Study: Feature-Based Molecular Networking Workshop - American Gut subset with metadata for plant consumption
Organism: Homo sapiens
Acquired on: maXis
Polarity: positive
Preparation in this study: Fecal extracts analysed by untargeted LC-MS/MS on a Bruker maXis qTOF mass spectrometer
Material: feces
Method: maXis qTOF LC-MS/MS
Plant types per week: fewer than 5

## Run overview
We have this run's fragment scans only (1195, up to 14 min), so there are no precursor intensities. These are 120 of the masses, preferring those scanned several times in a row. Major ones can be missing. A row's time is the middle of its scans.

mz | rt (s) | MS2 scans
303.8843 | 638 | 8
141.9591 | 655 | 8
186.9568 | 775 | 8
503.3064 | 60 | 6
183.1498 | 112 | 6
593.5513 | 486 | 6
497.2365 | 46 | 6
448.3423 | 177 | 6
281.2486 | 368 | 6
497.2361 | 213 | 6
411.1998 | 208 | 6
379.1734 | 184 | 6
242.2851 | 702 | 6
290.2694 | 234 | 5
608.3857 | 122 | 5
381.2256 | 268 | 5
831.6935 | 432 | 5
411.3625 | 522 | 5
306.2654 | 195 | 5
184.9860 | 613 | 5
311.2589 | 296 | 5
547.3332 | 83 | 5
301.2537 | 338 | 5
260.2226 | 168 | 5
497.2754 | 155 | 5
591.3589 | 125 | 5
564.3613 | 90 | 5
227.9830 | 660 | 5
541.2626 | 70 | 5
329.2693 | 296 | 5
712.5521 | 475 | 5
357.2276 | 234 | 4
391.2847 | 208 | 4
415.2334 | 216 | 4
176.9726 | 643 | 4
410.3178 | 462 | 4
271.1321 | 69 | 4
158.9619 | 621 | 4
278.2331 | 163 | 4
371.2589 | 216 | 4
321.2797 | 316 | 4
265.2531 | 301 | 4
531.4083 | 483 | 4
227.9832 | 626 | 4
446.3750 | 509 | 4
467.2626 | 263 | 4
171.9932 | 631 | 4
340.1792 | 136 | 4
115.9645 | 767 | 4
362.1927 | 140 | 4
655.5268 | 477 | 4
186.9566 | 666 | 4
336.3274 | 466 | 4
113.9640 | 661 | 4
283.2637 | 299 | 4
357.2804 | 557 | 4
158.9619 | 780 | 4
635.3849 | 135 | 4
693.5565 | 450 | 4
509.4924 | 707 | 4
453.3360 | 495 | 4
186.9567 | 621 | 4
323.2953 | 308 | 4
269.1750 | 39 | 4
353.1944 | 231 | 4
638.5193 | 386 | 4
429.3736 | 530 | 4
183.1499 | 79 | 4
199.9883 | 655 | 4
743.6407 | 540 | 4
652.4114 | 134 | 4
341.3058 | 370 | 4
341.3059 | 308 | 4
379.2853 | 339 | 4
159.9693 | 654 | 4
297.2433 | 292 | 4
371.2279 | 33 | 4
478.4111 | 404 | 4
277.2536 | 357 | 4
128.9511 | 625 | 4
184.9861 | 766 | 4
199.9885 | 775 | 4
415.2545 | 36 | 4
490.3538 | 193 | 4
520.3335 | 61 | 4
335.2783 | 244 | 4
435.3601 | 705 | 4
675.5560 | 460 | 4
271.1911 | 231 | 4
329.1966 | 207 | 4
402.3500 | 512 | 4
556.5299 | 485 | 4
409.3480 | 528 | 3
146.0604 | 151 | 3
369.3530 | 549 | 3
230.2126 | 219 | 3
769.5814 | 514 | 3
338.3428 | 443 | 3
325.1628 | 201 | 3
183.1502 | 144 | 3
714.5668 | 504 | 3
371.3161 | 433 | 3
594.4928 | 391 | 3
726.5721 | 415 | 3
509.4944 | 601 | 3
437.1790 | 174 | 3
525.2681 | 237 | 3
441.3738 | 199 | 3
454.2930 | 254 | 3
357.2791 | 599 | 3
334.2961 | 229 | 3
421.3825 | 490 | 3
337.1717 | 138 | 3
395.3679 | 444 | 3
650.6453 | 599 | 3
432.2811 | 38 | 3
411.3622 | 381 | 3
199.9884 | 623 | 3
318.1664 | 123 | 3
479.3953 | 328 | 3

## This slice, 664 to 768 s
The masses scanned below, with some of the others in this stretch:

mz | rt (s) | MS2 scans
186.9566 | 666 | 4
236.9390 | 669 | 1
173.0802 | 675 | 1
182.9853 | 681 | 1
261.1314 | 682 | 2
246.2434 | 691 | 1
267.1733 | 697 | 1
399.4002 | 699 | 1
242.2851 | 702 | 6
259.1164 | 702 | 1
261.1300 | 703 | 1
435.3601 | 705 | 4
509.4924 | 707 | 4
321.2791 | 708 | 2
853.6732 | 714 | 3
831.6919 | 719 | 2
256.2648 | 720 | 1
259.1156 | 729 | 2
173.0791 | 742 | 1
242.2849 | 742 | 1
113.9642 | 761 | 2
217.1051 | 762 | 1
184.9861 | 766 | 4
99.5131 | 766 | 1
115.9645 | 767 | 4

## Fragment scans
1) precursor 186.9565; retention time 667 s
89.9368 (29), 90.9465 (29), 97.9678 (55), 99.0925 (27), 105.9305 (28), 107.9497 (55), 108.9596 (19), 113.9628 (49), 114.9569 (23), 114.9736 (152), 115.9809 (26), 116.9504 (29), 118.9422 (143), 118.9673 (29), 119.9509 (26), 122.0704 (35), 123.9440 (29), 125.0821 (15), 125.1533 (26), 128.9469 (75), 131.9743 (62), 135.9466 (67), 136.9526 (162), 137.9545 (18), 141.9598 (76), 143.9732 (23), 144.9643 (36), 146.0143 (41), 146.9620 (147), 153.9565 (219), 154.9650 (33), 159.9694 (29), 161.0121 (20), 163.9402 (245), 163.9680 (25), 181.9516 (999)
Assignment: Reads as inorganic or metal-containing ion. Estimated probability 0.80.

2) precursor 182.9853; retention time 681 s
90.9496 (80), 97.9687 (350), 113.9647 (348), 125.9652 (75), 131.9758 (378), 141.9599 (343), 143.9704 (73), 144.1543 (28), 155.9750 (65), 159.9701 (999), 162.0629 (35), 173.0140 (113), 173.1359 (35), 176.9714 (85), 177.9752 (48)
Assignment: Reads as inorganic or metal-containing ion. Estimated probability 0.80.

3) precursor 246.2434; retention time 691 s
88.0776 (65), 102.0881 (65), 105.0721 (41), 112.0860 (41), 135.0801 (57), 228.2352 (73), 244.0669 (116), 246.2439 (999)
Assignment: Best ion formula, uncertain: C14H32NO2+. This spectrum alone may not be enough to confirm it.

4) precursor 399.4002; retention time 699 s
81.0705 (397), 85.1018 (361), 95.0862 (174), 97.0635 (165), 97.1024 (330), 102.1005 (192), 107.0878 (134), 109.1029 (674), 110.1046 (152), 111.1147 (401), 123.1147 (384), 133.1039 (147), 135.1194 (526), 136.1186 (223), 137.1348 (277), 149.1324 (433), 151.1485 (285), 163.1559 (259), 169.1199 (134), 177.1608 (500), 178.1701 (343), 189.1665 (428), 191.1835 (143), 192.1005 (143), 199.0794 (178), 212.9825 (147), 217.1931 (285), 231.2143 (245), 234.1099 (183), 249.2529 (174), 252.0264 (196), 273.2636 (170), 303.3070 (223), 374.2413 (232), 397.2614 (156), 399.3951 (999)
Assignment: Small ions: 163.1559 C6H19N4O+, 151.1485 C11H19+, 149.1324 C11H17+, 97.1024 C7H13+, 95.0862 C7H11+, 85.1018 C6H13+, 81.0705 C6H9+.

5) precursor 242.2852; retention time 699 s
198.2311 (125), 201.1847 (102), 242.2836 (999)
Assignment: Best ion formula, uncertain: C16H36N+. A better scan would help confirm this.

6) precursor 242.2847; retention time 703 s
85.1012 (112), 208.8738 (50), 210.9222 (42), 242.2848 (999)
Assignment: Composition C16H36N+; not identified further. Estimated probability 1.00. Class: Organonitrogen compounds.
Assigned peaks: m/z 242.2848 C16H36N+ precursor; m/z 85.1012 C6H13+

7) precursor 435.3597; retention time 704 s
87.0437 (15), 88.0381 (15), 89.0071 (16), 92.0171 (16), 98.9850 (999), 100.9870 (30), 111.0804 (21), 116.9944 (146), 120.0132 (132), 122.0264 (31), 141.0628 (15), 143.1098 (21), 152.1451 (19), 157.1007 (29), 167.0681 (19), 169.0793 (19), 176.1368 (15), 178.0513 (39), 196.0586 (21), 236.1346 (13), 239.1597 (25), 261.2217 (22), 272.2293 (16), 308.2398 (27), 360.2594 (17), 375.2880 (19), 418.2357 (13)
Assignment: [M+H]+ of C24H51O4P; best candidate, uncertain: Tris(2-ethylhexyl)phosphate, CCCCC(CC)COP(=O)(OCC(CC)CCCC)OCC(CC)CCCC. Estimated probability 0.58. Class: Organic phosphoric acids and derivatives.
Possible structures for C24H51O4P [M+H]+ (probability): Tris(2-ethylhexyl)phosphate, CCCCC(CC)COP(=O)(OCC(CC)CCCC)OCC(CC)CCCC, p=0.58; not listed, p=0.42
Assigned peaks: m/z 98.9850 H4O4P+

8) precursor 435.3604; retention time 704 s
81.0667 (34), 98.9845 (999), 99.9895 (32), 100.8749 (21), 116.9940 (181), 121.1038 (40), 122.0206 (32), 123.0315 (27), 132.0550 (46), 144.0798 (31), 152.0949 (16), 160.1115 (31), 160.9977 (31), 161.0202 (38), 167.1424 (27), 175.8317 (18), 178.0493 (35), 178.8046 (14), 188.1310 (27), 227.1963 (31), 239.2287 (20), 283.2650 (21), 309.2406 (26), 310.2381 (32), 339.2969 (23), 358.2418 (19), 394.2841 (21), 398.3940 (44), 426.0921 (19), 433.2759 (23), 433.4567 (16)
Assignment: [M+H]+ of C24H51O4P; best candidate, uncertain: Tris(2-ethylhexyl)phosphate, CCCCC(CC)COP(=O)(OCC(CC)CCCC)OCC(CC)CCCC. Estimated probability 0.58. Class: Organic phosphoric acids and derivatives.
Possible structures for C24H51O4P [M+H]+ (probability): Tris(2-ethylhexyl)phosphate, CCCCC(CC)COP(=O)(OCC(CC)CCCC)OCC(CC)CCCC, p=0.58; not listed, p=0.42
Assigned peaks: m/z 98.9845 H4O4P+

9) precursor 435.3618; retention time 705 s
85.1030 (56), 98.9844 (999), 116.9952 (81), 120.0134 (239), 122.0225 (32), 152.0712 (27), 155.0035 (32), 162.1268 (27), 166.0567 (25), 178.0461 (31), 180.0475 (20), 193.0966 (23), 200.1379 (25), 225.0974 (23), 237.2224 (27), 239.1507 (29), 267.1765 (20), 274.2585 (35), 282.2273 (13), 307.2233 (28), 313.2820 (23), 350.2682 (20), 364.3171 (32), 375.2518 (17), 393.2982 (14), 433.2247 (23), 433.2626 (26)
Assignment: [M+H]+ of C24H51O4P; best candidate, uncertain: Tris(2-ethylhexyl)phosphate, CCCCC(CC)COP(=O)(OCC(CC)CCCC)OCC(CC)CCCC. Estimated probability 0.54. Class: Organic phosphoric acids and derivatives. A better scan would help confirm this.
Possible structures for C24H51O4P [M+H]+ (probability): Tris(2-ethylhexyl)phosphate, CCCCC(CC)COP(=O)(OCC(CC)CCCC)OCC(CC)CCCC, p=0.54; not listed, p=0.46
Assigned peaks: m/z 98.9844 H4O4P+

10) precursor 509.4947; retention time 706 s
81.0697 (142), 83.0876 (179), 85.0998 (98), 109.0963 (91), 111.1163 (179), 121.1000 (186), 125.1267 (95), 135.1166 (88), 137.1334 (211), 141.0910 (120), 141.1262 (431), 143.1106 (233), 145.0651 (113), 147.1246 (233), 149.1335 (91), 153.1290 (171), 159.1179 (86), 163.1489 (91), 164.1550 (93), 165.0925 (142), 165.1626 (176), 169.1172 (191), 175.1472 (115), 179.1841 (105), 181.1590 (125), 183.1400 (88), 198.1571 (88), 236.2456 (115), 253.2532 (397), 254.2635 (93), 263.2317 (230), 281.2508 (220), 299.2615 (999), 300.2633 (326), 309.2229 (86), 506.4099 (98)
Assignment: Small ions: 165.0925 C10H13O2+, 163.1489 C12H19+, 159.1179 C12H15+, 153.1290 C10H17O+, 149.1335 C11H17+, 147.1246 C5H15N4O+, 137.1334 C10H17+, 135.1166 C10H15+, 111.1163 C8H15+, 81.0697 C6H9+.

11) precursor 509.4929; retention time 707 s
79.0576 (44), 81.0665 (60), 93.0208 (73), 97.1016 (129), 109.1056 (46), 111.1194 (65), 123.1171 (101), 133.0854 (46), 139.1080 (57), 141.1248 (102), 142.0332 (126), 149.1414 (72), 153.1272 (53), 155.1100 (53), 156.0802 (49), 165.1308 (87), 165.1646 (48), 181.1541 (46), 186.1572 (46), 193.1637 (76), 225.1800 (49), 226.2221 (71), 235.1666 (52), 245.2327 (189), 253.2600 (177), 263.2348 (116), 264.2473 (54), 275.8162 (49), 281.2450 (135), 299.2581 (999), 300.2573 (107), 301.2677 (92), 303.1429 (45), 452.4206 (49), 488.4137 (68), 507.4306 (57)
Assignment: Best ion formula, uncertain: C33H65O3+. Estimated probability 0.50.
Assigned peaks: m/z 299.2581 C18H35O3+; m/z 165.1646 C12H21+; m/z 153.1272 C10H17O+; m/z 123.1171 C9H15+; m/z 97.1016 C7H13+

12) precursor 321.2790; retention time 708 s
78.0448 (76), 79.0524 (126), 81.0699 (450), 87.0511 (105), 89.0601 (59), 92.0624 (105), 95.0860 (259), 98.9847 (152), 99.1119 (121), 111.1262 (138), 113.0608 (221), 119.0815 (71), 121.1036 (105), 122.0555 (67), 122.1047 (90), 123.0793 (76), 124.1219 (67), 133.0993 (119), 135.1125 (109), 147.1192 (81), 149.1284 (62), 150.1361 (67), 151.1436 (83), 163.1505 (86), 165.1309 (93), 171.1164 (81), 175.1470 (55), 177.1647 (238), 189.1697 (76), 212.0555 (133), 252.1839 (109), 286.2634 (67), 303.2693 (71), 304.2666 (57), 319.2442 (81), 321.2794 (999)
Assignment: Composition C21H37O2+; not identified further.

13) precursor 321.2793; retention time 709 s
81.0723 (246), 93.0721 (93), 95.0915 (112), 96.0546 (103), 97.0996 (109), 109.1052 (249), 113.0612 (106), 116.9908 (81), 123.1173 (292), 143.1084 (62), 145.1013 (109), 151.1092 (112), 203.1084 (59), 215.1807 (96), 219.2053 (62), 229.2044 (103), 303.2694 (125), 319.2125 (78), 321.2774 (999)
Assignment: C21H37O2+; most likely C21H36O2 as [M+H]+. No structure assigned.

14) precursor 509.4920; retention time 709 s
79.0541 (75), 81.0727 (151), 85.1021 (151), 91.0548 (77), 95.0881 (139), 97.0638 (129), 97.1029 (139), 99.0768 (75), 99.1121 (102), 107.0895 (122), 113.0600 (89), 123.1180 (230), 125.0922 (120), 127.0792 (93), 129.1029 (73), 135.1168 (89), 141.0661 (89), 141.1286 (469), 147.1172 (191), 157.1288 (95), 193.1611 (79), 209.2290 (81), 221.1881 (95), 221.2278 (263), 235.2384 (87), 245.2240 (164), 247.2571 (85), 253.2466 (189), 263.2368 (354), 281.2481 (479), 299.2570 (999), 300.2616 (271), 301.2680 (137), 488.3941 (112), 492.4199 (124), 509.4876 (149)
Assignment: Candidate ion formulas, none certain: C33H65O3+ 0.66. If right, neutral C33H64O3, [M+H]+. Assuming C33H65O3+: fragments: 299.2570 C18H35O3+, 281.2481 C18H33O2+, 263.2368 C18H31O+, 221.2278 C16H29+, 147.1172 C11H15+, 141.1286 C9H17O+, 135.1168 C10H15+, 123.1180 C9H15+, 113.0600 C6H9O2+, 97.0638 C6H9O+, 91.0548 C7H7+, 85.1021 C6H13+, 79.0541 C6H7+.

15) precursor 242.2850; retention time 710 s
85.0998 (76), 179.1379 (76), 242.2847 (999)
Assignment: Best ion formula, uncertain: C16H36N+. A better scan would help confirm this.

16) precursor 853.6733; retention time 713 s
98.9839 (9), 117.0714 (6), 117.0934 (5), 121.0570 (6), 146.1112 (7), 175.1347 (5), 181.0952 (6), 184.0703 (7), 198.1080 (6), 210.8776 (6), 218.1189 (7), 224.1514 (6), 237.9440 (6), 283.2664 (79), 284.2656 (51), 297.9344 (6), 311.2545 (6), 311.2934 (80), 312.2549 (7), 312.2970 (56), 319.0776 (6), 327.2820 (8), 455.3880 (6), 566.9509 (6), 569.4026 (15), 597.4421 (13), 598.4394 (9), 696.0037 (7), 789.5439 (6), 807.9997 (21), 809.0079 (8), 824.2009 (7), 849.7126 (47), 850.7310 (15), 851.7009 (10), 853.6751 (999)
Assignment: Best ion formula, uncertain: C48H94NaO10+. Another ion of the same compound would help confirm this.

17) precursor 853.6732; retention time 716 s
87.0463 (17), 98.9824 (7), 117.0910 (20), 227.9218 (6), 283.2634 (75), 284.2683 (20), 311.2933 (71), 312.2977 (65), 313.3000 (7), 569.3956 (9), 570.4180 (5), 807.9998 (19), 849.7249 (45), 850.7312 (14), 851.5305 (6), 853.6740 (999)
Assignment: Best ion formula, uncertain: C48H94NaO10+. Another ion of the same compound would help confirm this.

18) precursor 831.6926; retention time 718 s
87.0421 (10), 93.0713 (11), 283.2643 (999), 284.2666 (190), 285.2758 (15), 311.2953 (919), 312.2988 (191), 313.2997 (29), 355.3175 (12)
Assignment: Best ion formula, uncertain: C48H95O10+. Another ion of the same compound would help confirm this. Estimated probability 0.53.
Assigned peaks: m/z 311.2953 C20H39O2+; m/z 283.2643 C18H35O2+

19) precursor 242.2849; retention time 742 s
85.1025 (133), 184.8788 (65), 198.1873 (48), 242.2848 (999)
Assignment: Composition C16H36N+; not identified further. Estimated probability 1.00. Class: Organonitrogen compounds.
Assigned peaks: m/z 242.2848 C16H36N+ precursor; m/z 85.1025 C6H13+

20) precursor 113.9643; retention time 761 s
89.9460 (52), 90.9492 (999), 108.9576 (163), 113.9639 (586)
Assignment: Probably not a sample metabolite as such: iron adduct ion, FeC2H4NO+. A better scan would help confirm this. Estimated probability 0.94.

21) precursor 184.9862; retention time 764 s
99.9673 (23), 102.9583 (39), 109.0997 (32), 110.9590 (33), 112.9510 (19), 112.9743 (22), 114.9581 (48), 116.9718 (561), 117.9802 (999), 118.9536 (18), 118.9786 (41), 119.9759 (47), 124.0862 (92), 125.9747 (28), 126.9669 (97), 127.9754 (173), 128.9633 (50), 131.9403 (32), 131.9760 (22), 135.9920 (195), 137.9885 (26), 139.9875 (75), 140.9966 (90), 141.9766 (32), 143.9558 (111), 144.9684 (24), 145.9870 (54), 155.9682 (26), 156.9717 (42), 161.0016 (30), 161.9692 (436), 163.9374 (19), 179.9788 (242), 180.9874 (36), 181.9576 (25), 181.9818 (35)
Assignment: Reads as inorganic or metal-containing ion. Estimated probability 0.80.

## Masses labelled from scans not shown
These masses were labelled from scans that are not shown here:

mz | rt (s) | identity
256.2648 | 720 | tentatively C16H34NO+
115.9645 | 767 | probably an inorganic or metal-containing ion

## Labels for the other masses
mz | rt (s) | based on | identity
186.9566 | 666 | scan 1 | probably an inorganic or metal-containing ion
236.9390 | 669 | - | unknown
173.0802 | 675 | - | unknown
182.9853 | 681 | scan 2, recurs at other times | probably an inorganic or metal-containing ion (perhaps background, or a peak's tail)
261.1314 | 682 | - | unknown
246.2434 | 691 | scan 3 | tentatively C14H32NO2+
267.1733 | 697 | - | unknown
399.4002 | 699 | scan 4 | unknown
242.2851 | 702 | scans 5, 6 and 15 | tentatively C16H36N+
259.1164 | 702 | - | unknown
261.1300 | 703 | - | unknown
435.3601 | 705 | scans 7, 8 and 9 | tentatively Tris(2-ethylhexyl)phosphate, C24H51O4P [M+H]+, usually a lab contaminant
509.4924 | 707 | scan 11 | tentatively C33H65O3+
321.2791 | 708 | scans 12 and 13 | probably C21H36O2 [M+H]+
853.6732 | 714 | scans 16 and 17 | tentatively C48H94NaO10+
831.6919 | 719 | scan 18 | tentatively C48H95O10+
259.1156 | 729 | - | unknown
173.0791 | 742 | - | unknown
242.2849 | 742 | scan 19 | C16H36N+
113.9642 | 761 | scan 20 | probably an iron adduct ion
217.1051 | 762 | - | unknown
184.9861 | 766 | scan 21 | probably an inorganic or metal-containing ion
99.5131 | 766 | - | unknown